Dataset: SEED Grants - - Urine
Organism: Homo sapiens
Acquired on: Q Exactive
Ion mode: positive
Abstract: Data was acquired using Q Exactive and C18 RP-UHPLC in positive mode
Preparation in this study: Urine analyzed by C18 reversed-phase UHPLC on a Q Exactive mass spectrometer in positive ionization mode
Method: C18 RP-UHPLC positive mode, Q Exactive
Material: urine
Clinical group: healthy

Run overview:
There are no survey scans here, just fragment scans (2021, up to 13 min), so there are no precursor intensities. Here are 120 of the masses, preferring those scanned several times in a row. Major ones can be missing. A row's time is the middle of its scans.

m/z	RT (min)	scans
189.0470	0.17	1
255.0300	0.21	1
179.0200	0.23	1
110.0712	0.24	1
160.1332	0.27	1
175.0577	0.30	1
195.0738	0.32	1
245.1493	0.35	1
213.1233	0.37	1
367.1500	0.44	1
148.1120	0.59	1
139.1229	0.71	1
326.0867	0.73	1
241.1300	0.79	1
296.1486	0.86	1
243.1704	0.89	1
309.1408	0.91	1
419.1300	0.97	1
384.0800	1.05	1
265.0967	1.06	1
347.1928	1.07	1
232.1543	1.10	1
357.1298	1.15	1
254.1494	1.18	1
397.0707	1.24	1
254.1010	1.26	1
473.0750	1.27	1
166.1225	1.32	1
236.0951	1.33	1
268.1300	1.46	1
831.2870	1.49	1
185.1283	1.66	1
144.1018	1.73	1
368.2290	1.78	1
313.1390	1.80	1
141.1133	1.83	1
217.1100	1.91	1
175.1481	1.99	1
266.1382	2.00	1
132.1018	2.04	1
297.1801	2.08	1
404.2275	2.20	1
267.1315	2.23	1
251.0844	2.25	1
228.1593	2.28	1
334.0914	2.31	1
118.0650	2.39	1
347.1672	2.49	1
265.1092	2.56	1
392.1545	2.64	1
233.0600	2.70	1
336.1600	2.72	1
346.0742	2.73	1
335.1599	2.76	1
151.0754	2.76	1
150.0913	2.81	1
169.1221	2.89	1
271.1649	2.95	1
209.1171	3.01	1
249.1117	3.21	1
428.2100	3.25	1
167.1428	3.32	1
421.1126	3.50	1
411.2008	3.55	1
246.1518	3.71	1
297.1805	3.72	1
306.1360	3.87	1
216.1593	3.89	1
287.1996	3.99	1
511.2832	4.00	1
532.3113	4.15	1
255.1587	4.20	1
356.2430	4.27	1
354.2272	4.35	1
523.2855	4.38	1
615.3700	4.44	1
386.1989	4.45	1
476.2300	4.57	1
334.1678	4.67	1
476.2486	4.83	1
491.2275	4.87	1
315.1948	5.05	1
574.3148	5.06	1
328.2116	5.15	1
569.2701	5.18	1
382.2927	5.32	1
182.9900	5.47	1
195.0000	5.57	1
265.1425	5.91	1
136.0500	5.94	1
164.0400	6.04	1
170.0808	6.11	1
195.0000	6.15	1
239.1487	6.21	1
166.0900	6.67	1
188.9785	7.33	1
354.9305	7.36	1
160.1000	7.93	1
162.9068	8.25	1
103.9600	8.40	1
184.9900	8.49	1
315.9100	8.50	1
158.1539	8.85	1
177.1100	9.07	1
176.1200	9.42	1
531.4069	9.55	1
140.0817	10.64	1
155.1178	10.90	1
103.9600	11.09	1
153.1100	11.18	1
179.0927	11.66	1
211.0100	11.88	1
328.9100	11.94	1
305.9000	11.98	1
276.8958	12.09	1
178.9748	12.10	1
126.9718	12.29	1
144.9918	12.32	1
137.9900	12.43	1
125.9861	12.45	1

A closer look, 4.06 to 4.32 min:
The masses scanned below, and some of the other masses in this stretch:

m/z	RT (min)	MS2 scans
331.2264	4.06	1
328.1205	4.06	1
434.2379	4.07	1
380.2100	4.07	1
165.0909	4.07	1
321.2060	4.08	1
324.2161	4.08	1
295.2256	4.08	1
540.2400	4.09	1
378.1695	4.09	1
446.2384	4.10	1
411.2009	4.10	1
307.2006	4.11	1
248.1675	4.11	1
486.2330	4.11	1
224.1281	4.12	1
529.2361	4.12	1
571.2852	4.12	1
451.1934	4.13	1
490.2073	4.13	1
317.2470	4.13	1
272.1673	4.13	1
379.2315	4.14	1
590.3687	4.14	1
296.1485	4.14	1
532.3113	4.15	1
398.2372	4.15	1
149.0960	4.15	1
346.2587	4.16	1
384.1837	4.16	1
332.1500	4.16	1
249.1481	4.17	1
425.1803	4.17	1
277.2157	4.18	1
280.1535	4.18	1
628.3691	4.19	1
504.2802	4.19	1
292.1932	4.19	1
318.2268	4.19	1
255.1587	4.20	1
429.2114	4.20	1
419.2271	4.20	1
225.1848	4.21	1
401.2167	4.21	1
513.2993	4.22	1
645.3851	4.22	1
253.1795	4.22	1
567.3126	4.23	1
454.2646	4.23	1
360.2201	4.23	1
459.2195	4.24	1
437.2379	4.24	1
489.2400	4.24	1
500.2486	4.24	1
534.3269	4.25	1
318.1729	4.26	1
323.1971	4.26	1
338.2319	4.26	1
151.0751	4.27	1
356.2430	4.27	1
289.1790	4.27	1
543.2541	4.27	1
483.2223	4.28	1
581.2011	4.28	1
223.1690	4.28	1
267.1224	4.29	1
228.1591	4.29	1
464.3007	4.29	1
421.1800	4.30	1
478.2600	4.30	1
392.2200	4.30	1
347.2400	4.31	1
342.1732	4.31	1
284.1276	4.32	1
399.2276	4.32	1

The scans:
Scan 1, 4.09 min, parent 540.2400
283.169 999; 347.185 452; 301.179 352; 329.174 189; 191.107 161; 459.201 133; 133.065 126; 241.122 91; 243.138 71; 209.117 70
Ion formula probably C26H38NO11+. Estimated probability 0.70.
Assigned peaks:
  133.065 C9H9O+
  191.107 C12H15O2+
  209.117 C12H17O3+
  241.122 C16H17O2+
  243.138 C16H19O2+
  283.169 C19H23O2+
  301.179 C19H25O3+
  329.174 C20H25O4+
  347.185 C20H27O5+
  459.201 C25H31O8+

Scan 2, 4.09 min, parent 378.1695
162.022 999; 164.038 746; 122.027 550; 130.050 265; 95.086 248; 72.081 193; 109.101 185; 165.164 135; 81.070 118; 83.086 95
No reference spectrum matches. Candidate ion formulas, none certain: C15H28N3O6S+, score 0.40. Fragments with one fitting formula: 165.164 C12H21+, 130.050 C5H8NO3+, 109.101 C8H13+, 95.086 C7H11+, 83.086 C6H11+, 81.070 C6H9+, 72.081 C4H10N+.

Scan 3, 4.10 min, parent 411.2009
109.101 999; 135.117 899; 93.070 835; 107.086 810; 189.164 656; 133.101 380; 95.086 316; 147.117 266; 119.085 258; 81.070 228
Ion formula probably C21H31O8+. Estimated probability 0.81.
Assigned peaks:
  81.070 C6H9+
  93.070 C7H9+
  95.086 C7H11+
  107.086 C8H11+
  109.101 C8H13+
  119.085 C9H11+
  133.101 C10H13+
  135.117 C10H15+
  147.117 C11H15+
  189.164 C14H21+

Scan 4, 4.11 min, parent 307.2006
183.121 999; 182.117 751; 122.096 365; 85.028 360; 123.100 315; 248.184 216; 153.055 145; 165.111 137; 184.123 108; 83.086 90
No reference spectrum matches. No formula scored well. Fragments with one fitting formula: 153.055 C8H9O3+, 122.096 C8H12N+, 85.028 C4H5O2+, 83.086 C6H11+.

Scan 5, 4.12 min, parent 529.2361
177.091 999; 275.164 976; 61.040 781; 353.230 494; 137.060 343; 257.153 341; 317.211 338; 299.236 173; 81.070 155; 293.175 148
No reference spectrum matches. Candidate ion formulas, none certain: C28H37N2O6S+, score 0.34. Fragments with one fitting formula: 81.070 C6H9+.

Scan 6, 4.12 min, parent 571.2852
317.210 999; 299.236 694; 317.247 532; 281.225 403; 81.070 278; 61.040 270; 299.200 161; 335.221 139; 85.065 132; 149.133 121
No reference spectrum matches. Candidate ion formulas, none certain: C27H43N2O11+, score 0.32. Fragments with one fitting formula: 149.133 C11H17+, 85.065 C5H9O+, 81.070 C6H9+.

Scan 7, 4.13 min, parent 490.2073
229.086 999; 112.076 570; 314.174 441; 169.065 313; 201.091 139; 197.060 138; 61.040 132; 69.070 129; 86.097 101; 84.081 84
C25H32NO9+; most likely C25H31NO9 as [M+H]+. No structure assigned. Estimated probability 0.86.
Assigned peaks:
  69.070 C5H9+
  84.081 C5H10N+
  86.097 C5H12N+
  112.076 C6H10NO+
  169.065 C12H9O+
  197.060 C13H9O2+
  201.091 C13H13O2+
  229.086 C14H13O3+
  314.174 C19H24NO3+
Possible structures for C25H31NO9 [M+H]+ (probability):
  COc1cc(C=CC=CC=CC(=O)N2CCCCC2)ccc1OC1OC(C(=O)O)C(O)C(O)C1O (in silico) 0.15
  something else 0.85

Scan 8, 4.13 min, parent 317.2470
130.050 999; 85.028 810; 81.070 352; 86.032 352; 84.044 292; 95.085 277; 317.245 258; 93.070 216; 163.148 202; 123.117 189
C21H33O2+; most likely C21H32O2 as [M+H]+. No structure assigned. Estimated probability 0.77.
Assigned peaks:
  81.070 C6H9+
  85.028 C4H5O2+
  93.070 C7H9+
  95.085 C7H11+
  123.117 C9H15+
  163.148 C12H19+
  317.245 C21H33O2+ precursor

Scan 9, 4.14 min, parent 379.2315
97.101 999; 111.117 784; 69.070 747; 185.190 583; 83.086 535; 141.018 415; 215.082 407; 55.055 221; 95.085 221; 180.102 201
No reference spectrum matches. Candidate ion formulas, none certain: C18H35O8+, score 0.39. Fragments with one fitting formula: 111.117 C8H15+, 97.101 C7H13+, 95.085 C7H11+, 83.086 C6H11+, 69.070 C5H9+, 55.055 C4H7+.

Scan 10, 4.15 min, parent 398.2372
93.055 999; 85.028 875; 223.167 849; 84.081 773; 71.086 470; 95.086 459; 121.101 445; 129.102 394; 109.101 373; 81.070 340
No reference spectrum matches. No formula scored well. Fragments with one fitting formula: 129.102 C6H13N2O+, 121.101 C9H13+, 109.101 C8H13+, 95.086 C7H11+, 93.055 C3H9O3+, 85.028 C4H5O2+, 84.081 C5H10N+, 81.070 C6H9+, 71.086 C5H11+. Possible markers: 84.081 (lysine or pipecolate immonium).

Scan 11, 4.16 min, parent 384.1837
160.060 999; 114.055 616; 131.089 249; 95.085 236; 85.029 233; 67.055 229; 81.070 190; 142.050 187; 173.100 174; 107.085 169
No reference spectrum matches. Candidate ion formulas, none certain: C19H30NO5S+, score 0.84. The first would be C19H29NO5S as [M+H]+. Assuming C19H30NO5S+: assigned product ions: 173.100 C9H17OS+, 160.060 C6H10NO4+, 142.050 C6H8NO3+, 131.089 C7H15S+, 114.055 C5H8NO2+, 107.085 C8H11+, 95.085 C7H11+, 85.029 C4H5O2+, 81.070 C6H9+, 67.055 C5H7+.

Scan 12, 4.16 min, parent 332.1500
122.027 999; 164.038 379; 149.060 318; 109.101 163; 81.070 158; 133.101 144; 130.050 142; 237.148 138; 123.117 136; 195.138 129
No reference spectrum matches. No formula scored well. Fragments with one fitting formula: 133.101 C10H13+, 130.050 C5H8NO3+, 123.117 C9H15+, 109.101 C8H13+, 81.070 C6H9+.

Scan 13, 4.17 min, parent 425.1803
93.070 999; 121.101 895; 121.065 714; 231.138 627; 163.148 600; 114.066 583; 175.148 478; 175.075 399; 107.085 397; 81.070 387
Ion formula probably C21H29O9+. Estimated probability 0.89.
Assigned peaks:
  81.070 C6H9+
  93.070 C7H9+
  107.085 C8H11+
  121.065 C8H9O+
  121.101 C9H13+
  163.148 C12H19+
  175.075 C11H11O2+
  175.148 C13H19+
  231.138 C15H19O2+

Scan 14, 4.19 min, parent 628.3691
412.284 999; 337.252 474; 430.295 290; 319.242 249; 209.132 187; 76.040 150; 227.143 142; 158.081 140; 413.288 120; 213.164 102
C32H54NO11+; most likely C32H53NO11 as [M+H]+. No structure assigned. Estimated probability 0.97.
Assigned peaks:
  76.040 C2H6NO2+
  158.081 C7H12NO3+
  209.132 C16H17+
  213.164 C16H21+
  227.143 C16H19O+
  319.242 C24H31+
  337.252 C24H33O+
  430.295 C26H40NO4+
Possible structures for C32H53NO11 [M+H]+ (probability):
  CC(CCC(=O)NCC(=O)O)C1CCC2C3C(O)CC4CC(OC5OC(CO)C(O)C(O)C5O)CCC4(C)C3CC(O)C12C (in silico) 0.08
  CC(CCC(=O)NCC(=O)O)C1CCC2C3C(O)CC4CC(O)CCC4(C)C3CC(OC3OC(CO)C(O)C(O)C3O)C12C (in silico) 0.03
  something else 0.89

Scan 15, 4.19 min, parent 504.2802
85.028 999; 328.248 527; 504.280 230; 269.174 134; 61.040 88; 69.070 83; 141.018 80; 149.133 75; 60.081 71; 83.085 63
Ion formula probably C24H42NO10+. A better scan would help confirm this. Estimated probability 0.79.
Assigned peaks:
  60.081 C3H10N+
  69.070 C5H9+
  83.085 C6H11+
  85.028 C4H5O2+
  141.018 C6H5O4+
  149.133 C11H17+
  269.174 C15H25O4+
  328.248 C18H34NO4+
  504.280 C24H42NO10+ precursor

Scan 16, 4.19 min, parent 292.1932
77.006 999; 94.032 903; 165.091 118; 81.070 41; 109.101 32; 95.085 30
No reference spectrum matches. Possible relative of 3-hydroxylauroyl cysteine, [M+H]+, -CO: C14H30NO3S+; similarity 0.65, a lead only. Candidate ion formulas, none certain: C14H30NO3S+, score 0.57. The first would be C14H29NO3S as [M+H]+. Assuming C14H30NO3S+: fragments: 94.032 C2H8NOS+, 81.070 C6H9+, 77.006 C2H5OS+.

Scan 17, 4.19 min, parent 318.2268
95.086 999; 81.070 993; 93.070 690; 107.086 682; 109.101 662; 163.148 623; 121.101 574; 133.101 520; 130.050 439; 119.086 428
Ion formula probably C16H32NO5+. Estimated probability 0.81.
Assigned peaks:
  81.070 C6H9+
  93.070 C7H9+
  95.086 C7H11+
  107.086 C8H11+
  109.101 C8H13+
  119.086 C9H11+
  121.101 C9H13+
  133.101 C10H13+
  163.148 C12H19+

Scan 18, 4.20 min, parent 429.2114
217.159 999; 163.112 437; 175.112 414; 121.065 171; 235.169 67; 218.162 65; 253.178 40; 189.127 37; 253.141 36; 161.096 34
C21H33O9+; most likely C21H32O9 as [M+H]+. No structure assigned. Estimated probability 0.86.
Assigned peaks:
  121.065 C8H9O+
  163.112 C11H15O+
  175.112 C12H15O+
  217.159 C15H21O+
  235.169 C15H23O2+

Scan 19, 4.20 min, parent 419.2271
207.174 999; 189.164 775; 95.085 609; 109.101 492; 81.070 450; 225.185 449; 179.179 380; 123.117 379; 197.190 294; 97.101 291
C20H35O9+; most likely C20H34O9 as [M+H]+. No structure assigned. Estimated probability 0.86.
Assigned peaks:
  81.070 C6H9+
  95.085 C7H11+
  97.101 C7H13+
  109.101 C8H13+
  123.117 C9H15+
  179.179 C13H23+
  189.164 C14H21+
  197.190 C13H25O+
  207.174 C14H23O+
  225.185 C14H25O2+

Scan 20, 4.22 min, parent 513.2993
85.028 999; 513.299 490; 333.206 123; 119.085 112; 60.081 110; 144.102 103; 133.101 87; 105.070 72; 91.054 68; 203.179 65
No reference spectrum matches. Candidate ion formulas, none certain: C26H45N2O6S+, score 0.45. Fragments with one fitting formula: 144.102 C7H14NO2+, 133.101 C10H13+, 119.085 C9H11+, 105.070 C8H9+, 91.054 C7H7+, 85.028 C4H5O2+, 60.081 C3H10N+. Possible markers: 85.028 (the acylcarnitine marker).

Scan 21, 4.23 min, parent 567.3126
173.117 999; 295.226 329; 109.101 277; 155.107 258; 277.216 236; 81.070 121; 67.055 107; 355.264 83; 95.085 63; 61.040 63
Ion formula probably C30H47O10+. A better scan would help confirm this. Estimated probability 0.72.
Assigned peaks:
  67.055 C5H7+
  81.070 C6H9+
  95.085 C7H11+
  109.101 C8H13+
  155.107 C9H15O2+
  173.117 C9H17O3+
  277.216 C18H29O2+
  295.226 C18H31O3+
  355.264 C24H35O2+

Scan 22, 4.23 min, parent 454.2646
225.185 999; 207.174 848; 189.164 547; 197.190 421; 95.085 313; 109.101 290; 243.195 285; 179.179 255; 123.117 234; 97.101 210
C20H40NO10+; most likely C20H36O10 as [M+NH4]+. No structure assigned. Estimated probability 0.99.
Assigned peaks:
  95.085 C7H11+
  97.101 C7H13+
  109.101 C8H13+
  123.117 C9H15+
  179.179 C13H23+
  189.164 C14H21+
  197.190 C13H25O+
  207.174 C14H23O+
  225.185 C14H25O2+
  243.195 C14H27O3+

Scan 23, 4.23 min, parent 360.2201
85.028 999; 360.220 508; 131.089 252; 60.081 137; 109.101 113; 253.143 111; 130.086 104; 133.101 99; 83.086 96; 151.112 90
Best formula C18H33NO4S as [M+H]+; not identified further.
Assigned peaks:
  60.081 C3H10N+
  83.086 C6H11+
  85.028 C4H5O2+
  109.101 C8H13+
  130.086 C6H12NO2+
  131.089 C7H15S+
  133.101 C10H13+
  151.112 C10H15O+
  253.143 C14H21O4+
  360.220 C18H34NO4S+ precursor

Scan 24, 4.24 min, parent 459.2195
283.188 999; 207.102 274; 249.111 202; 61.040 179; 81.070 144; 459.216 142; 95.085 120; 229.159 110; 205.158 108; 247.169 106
Elutes with scan 22, and together they fit one molecule, C20H36O10, as [M+NH4]+ there and [M+Na]+ here. The ion is then C20H36NaO10+.
Assigned peaks:
  81.070 C6H9+
  95.085 C7H11+
  205.158 C14H21O+
  207.102 C12H15O3+
  229.159 C16H21O+
  247.169 C16H23O2+
  249.111 C14H17O4+
  283.188 C14H28NaO4+
  459.216 C20H36NaO10+ precursor

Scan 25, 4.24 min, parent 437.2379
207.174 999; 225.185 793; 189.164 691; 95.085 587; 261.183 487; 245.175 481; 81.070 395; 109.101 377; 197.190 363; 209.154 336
Elutes with scan 22, and the two masses fit one molecule, C20H36O10, as [M+NH4]+ there and [M+H]+ here. That would make the ion C20H37O10+.
Assigned peaks:
  81.070 C6H9+
  95.085 C7H11+
  109.101 C8H13+
  189.164 C14H21+
  197.190 C13H25O+
  207.174 C14H23O+
  209.154 C13H21O2+
  225.185 C14H25O2+
  245.175 C13H25O4+

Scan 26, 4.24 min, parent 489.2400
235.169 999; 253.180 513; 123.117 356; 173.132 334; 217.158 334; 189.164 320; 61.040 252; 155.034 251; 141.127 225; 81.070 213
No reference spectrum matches. Candidate ion formulas, none certain: C17H37N4O12+, score 0.23. Fragments with one fitting formula: 173.132 C13H17+, 141.127 C9H17O+, 123.117 C9H15+, 81.070 C6H9+.

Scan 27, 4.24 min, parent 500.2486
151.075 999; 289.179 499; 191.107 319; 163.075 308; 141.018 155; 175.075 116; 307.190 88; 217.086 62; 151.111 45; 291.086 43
C24H38NO10+; most likely C24H34O10 as [M+NH4]+. No structure assigned. Estimated probability 0.99.
Assigned peaks:
  141.018 C6H5O4+
  151.075 C9H11O2+
  151.111 C10H15O+
  163.075 C10H11O2+
  175.075 C11H11O2+
  191.107 C12H15O2+
  217.086 C13H13O3+
  289.179 C18H25O3+
  307.190 C18H27O4+

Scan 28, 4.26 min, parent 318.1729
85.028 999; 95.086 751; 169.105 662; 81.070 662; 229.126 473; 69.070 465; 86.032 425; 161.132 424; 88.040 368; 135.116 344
C15H28NO4S+; most likely C15H27NO4S as [M+H]+. No structure assigned. Estimated probability 0.73.
Assigned peaks:
  69.070 C5H9+
  81.070 C6H9+
  85.028 C4H5O2+
  88.040 C3H6NO2+
  95.086 C7H11+
  135.116 C10H15+
  161.132 C12H17+
  169.105 C10H17S+
  229.126 C12H21O2S+ (loss of C3H7NO2)
Possible structures for C15H27NO4S [M+H]+ (probability):
  CCCCCCC=CCC(CC(=O)O)SCC(N)C(=O)O (in silico) 0.05
  CCCCCCCC1CC(SCC(N)C(=O)O)CC(=O)O1 (in silico) 0.05
  something else 0.90

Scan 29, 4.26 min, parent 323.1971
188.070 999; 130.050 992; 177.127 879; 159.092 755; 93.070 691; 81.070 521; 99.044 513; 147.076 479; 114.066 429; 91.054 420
C17H27N2O4+; most likely C17H26N2O4 as [M+H]+. No structure assigned. Estimated probability 0.79.
Assigned peaks:
  81.070 C6H9+
  91.054 C7H7+
  93.070 C7H9+
  99.044 C5H7O2+
  130.050 C5H8NO3+
  147.076 C5H11N2O3+
  159.092 C10H11N2+
  177.127 C12H17O+

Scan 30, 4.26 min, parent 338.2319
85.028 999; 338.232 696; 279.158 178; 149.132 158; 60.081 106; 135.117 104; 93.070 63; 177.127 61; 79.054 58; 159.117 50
CAR 12:3, C19H31NO4, [M+H]+; acylcarnitine by its class-specific fragments.
Assigned peaks:
  60.081 C3H10N+
  79.054 C6H7+
  85.028 C4H5O2+
  93.070 C7H9+
  135.117 C10H15+
  149.132 C11H17+
  159.117 C12H15+
  177.127 C12H17O+
  279.158 C16H23O4+ (loss of C3H9N)
  338.232 C19H32NO4+ precursor

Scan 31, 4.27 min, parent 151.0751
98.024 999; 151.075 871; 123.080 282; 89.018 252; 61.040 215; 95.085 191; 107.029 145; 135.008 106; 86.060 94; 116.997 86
Ion formula C9H11O2+; adduct and structure open. Possibly formed in the source. Some main peaks are unassigned, so the spectrum may be mixed.

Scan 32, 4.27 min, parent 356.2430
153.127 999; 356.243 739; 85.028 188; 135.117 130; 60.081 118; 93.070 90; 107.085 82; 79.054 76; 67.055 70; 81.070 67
C19H34NO5+; most likely C19H33NO5 as [M+H]+. No structure assigned. Estimated probability 0.81.
Assigned peaks:
  60.081 C3H10N+
  67.055 C5H7+
  79.054 C6H7+
  81.070 C6H9+
  85.028 C4H5O2+
  93.070 C7H9+
  107.085 C8H11+
  135.117 C10H15+
  153.127 C10H17O+
  356.243 C19H34NO5+ precursor

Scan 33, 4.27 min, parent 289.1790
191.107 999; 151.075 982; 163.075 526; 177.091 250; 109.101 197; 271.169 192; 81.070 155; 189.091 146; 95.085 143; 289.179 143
Ion formula C18H25O3+; adduct and structure open. Estimated probability 0.99.
Assigned peaks:
  81.070 C6H9+
  95.085 C7H11+
  109.101 C8H13+
  151.075 C9H11O2+
  163.075 C10H11O2+
  177.091 C11H13O2+
  189.091 C12H13O2+
  191.107 C12H15O2+ (loss of C6H10O)
  271.169 C18H23O2+ (loss of H2O)
  289.179 C18H25O3+ precursor

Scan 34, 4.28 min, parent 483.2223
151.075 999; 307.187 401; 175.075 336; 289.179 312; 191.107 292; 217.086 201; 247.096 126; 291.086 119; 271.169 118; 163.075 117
Appears at about the same time as scan 27, and the two masses fit one molecule, C24H34O10, as [M+NH4]+ there and [M+H]+ here. That would make the ion C24H35O10+.
Assigned peaks:
  151.075 C9H11O2+
  163.075 C10H11O2+
  175.075 C11H11O2+
  191.107 C12H15O2+
  217.086 C13H13O3+
  247.096 C14H15O4+
  271.169 C18H23O2+
  289.179 C18H25O3+
  291.086 C15H15O6+

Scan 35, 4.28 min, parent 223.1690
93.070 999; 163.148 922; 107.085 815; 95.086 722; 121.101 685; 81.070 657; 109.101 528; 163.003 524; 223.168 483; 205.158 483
Ion formula C14H23O2+; adduct and structure open. Estimated probability 1.00.
Assigned peaks:
  81.070 C6H9+
  93.070 C7H9+
  95.086 C7H11+
  107.085 C8H11+
  109.101 C8H13+
  121.101 C9H13+
  163.148 C12H19+ (loss of C2H4O2)
  205.158 C14H21O+ (loss of H2O)
  223.168 C14H23O2+ precursor

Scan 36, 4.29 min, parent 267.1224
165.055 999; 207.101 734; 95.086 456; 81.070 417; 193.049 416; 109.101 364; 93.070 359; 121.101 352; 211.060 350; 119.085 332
Ion formula C14H19O5+; adduct and structure open. Estimated probability 1.00.
Assigned peaks:
  81.070 C6H9+
  93.070 C7H9+
  95.086 C7H11+
  109.101 C8H13+
  119.085 C9H11+
  121.101 C9H13+
  165.055 C9H9O3+
  193.049 C10H9O4+ (loss of C4H10O)
  207.101 C12H15O3+ (loss of C2H4O2)
  211.060 C10H11O5+ (loss of C4H8)

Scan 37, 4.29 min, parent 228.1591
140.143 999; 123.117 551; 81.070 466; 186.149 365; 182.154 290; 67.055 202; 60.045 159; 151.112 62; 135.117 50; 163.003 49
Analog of 1-acetamido-4-methylcyclohexane-1-carboxylic acid (CC(=O)NC1(C(=O)O)CCC(C)CC1); mass difference +28.0313, +C2H4. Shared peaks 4, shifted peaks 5. Likely C12H21NO3, observed as [M+H]+. Treat the relationship as a lead only.
Assigned peaks:
  60.045 C2H6NO+
  67.055 C5H7+
  81.070 C6H9+
  123.117 C9H15+
  140.143 C9H18N+ (loss of C3H4O3)
  182.154 C11H20NO+ (loss of CH2O2)
  186.149 C10H20NO2+ (loss of C2H2O)

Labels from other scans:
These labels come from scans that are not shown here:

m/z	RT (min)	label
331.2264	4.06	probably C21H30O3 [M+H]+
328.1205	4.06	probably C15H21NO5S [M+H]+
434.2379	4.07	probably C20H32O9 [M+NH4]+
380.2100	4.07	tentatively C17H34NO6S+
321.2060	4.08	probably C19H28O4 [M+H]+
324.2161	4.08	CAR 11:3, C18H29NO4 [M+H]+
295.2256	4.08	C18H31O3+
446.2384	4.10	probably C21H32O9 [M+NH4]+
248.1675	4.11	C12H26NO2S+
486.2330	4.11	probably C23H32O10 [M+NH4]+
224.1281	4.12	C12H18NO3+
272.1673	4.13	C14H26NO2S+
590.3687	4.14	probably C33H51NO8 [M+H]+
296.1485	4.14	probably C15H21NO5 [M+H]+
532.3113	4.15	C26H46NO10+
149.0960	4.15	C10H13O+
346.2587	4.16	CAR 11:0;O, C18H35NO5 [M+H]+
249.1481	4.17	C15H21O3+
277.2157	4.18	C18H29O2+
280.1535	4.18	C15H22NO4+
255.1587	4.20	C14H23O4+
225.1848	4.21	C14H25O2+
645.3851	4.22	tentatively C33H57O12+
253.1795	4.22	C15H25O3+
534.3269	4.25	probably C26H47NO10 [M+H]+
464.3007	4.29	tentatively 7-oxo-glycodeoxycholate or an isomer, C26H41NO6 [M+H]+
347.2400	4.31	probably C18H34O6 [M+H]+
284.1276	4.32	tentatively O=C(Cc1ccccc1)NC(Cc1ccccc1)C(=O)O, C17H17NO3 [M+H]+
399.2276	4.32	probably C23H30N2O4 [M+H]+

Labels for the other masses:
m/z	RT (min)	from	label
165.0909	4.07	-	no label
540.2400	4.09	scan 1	tentatively C26H38NO11+
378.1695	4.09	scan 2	no label
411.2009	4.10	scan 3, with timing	probably [M+H-H2O]+ of the molecule that gives 446.2384 (C21H32O9)
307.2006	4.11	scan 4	no label
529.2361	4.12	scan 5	no label
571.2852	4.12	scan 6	no label
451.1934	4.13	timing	probably [M+Na]+ of the molecule that gives 429.2114 (C21H32O9)
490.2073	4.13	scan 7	probably C25H31NO9 [M+H]+
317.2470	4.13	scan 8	probably C21H32O2 [M+H]+
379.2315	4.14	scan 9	no label
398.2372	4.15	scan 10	no label
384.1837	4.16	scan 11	no label
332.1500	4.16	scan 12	no label
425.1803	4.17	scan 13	tentatively C21H29O9+
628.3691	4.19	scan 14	probably C32H53NO11 [M+H]+
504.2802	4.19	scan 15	tentatively C24H42NO10+
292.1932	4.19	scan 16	no label
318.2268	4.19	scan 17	tentatively C16H32NO5+
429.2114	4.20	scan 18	probably C21H32O9 [M+H]+
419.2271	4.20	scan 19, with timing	probably [M+H-H2O]+ of the molecule that gives 437.2379 (C20H36O10)
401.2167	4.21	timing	probably [M+H-2H2O]+ of the molecule that gives 437.2379 (C20H36O10)
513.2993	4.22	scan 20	no label
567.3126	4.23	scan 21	tentatively C30H47O10+
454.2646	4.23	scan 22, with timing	probably [M+NH4]+ of the molecule that gives 437.2379 (C20H36O10)
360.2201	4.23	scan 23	probably C18H33NO4S [M+H]+
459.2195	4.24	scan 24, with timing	probably [M+Na]+ of the molecule that gives 437.2379 (C20H36O10)
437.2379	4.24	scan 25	probably C20H36O10 [M+H]+
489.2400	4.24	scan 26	no label
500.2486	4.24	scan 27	probably C24H34O10 [M+NH4]+
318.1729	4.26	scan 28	probably C15H27NO4S [M+H]+
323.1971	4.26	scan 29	probably C17H26N2O4 [M+H]+
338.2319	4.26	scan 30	CAR 12:3, C19H31NO4 [M+H]+
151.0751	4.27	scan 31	probably C9H11O2+ (the spectrum may be mixed)
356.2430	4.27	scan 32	probably C19H33NO5 [M+H]+
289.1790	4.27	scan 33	C18H25O3+
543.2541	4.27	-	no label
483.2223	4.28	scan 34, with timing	probably [M+H]+ of the molecule that gives 500.2486 (C24H34O10)
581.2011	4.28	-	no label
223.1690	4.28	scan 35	C14H23O2+
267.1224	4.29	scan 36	C14H19O5+
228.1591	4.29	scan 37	probably C12H21NO3 [M+H]+
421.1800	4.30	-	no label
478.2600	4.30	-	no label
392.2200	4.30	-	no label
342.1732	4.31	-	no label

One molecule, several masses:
- At 4.10 min, 2 masses probably come from one molecule, C21H32O9: 446.2384 [M+NH4]+ and 411.2009 [M+H-H2O]+.
- At 4.20 min, 2 masses probably come from one molecule, C21H32O9: 429.2114 [M+H]+ and 451.1934 [M+Na]+.
- At 4.24 min, 5 masses probably come from one molecule, C20H36O10: 437.2379 [M+H]+, 459.2195 [M+Na]+, 454.2646 [M+NH4]+, 419.2271 [M+H-H2O]+ and 401.2167 [M+H-2H2O]+.
- At 4.24 min, 2 masses probably come from one molecule, C24H34O10: 500.2486 [M+NH4]+ and 483.2223 [M+H]+.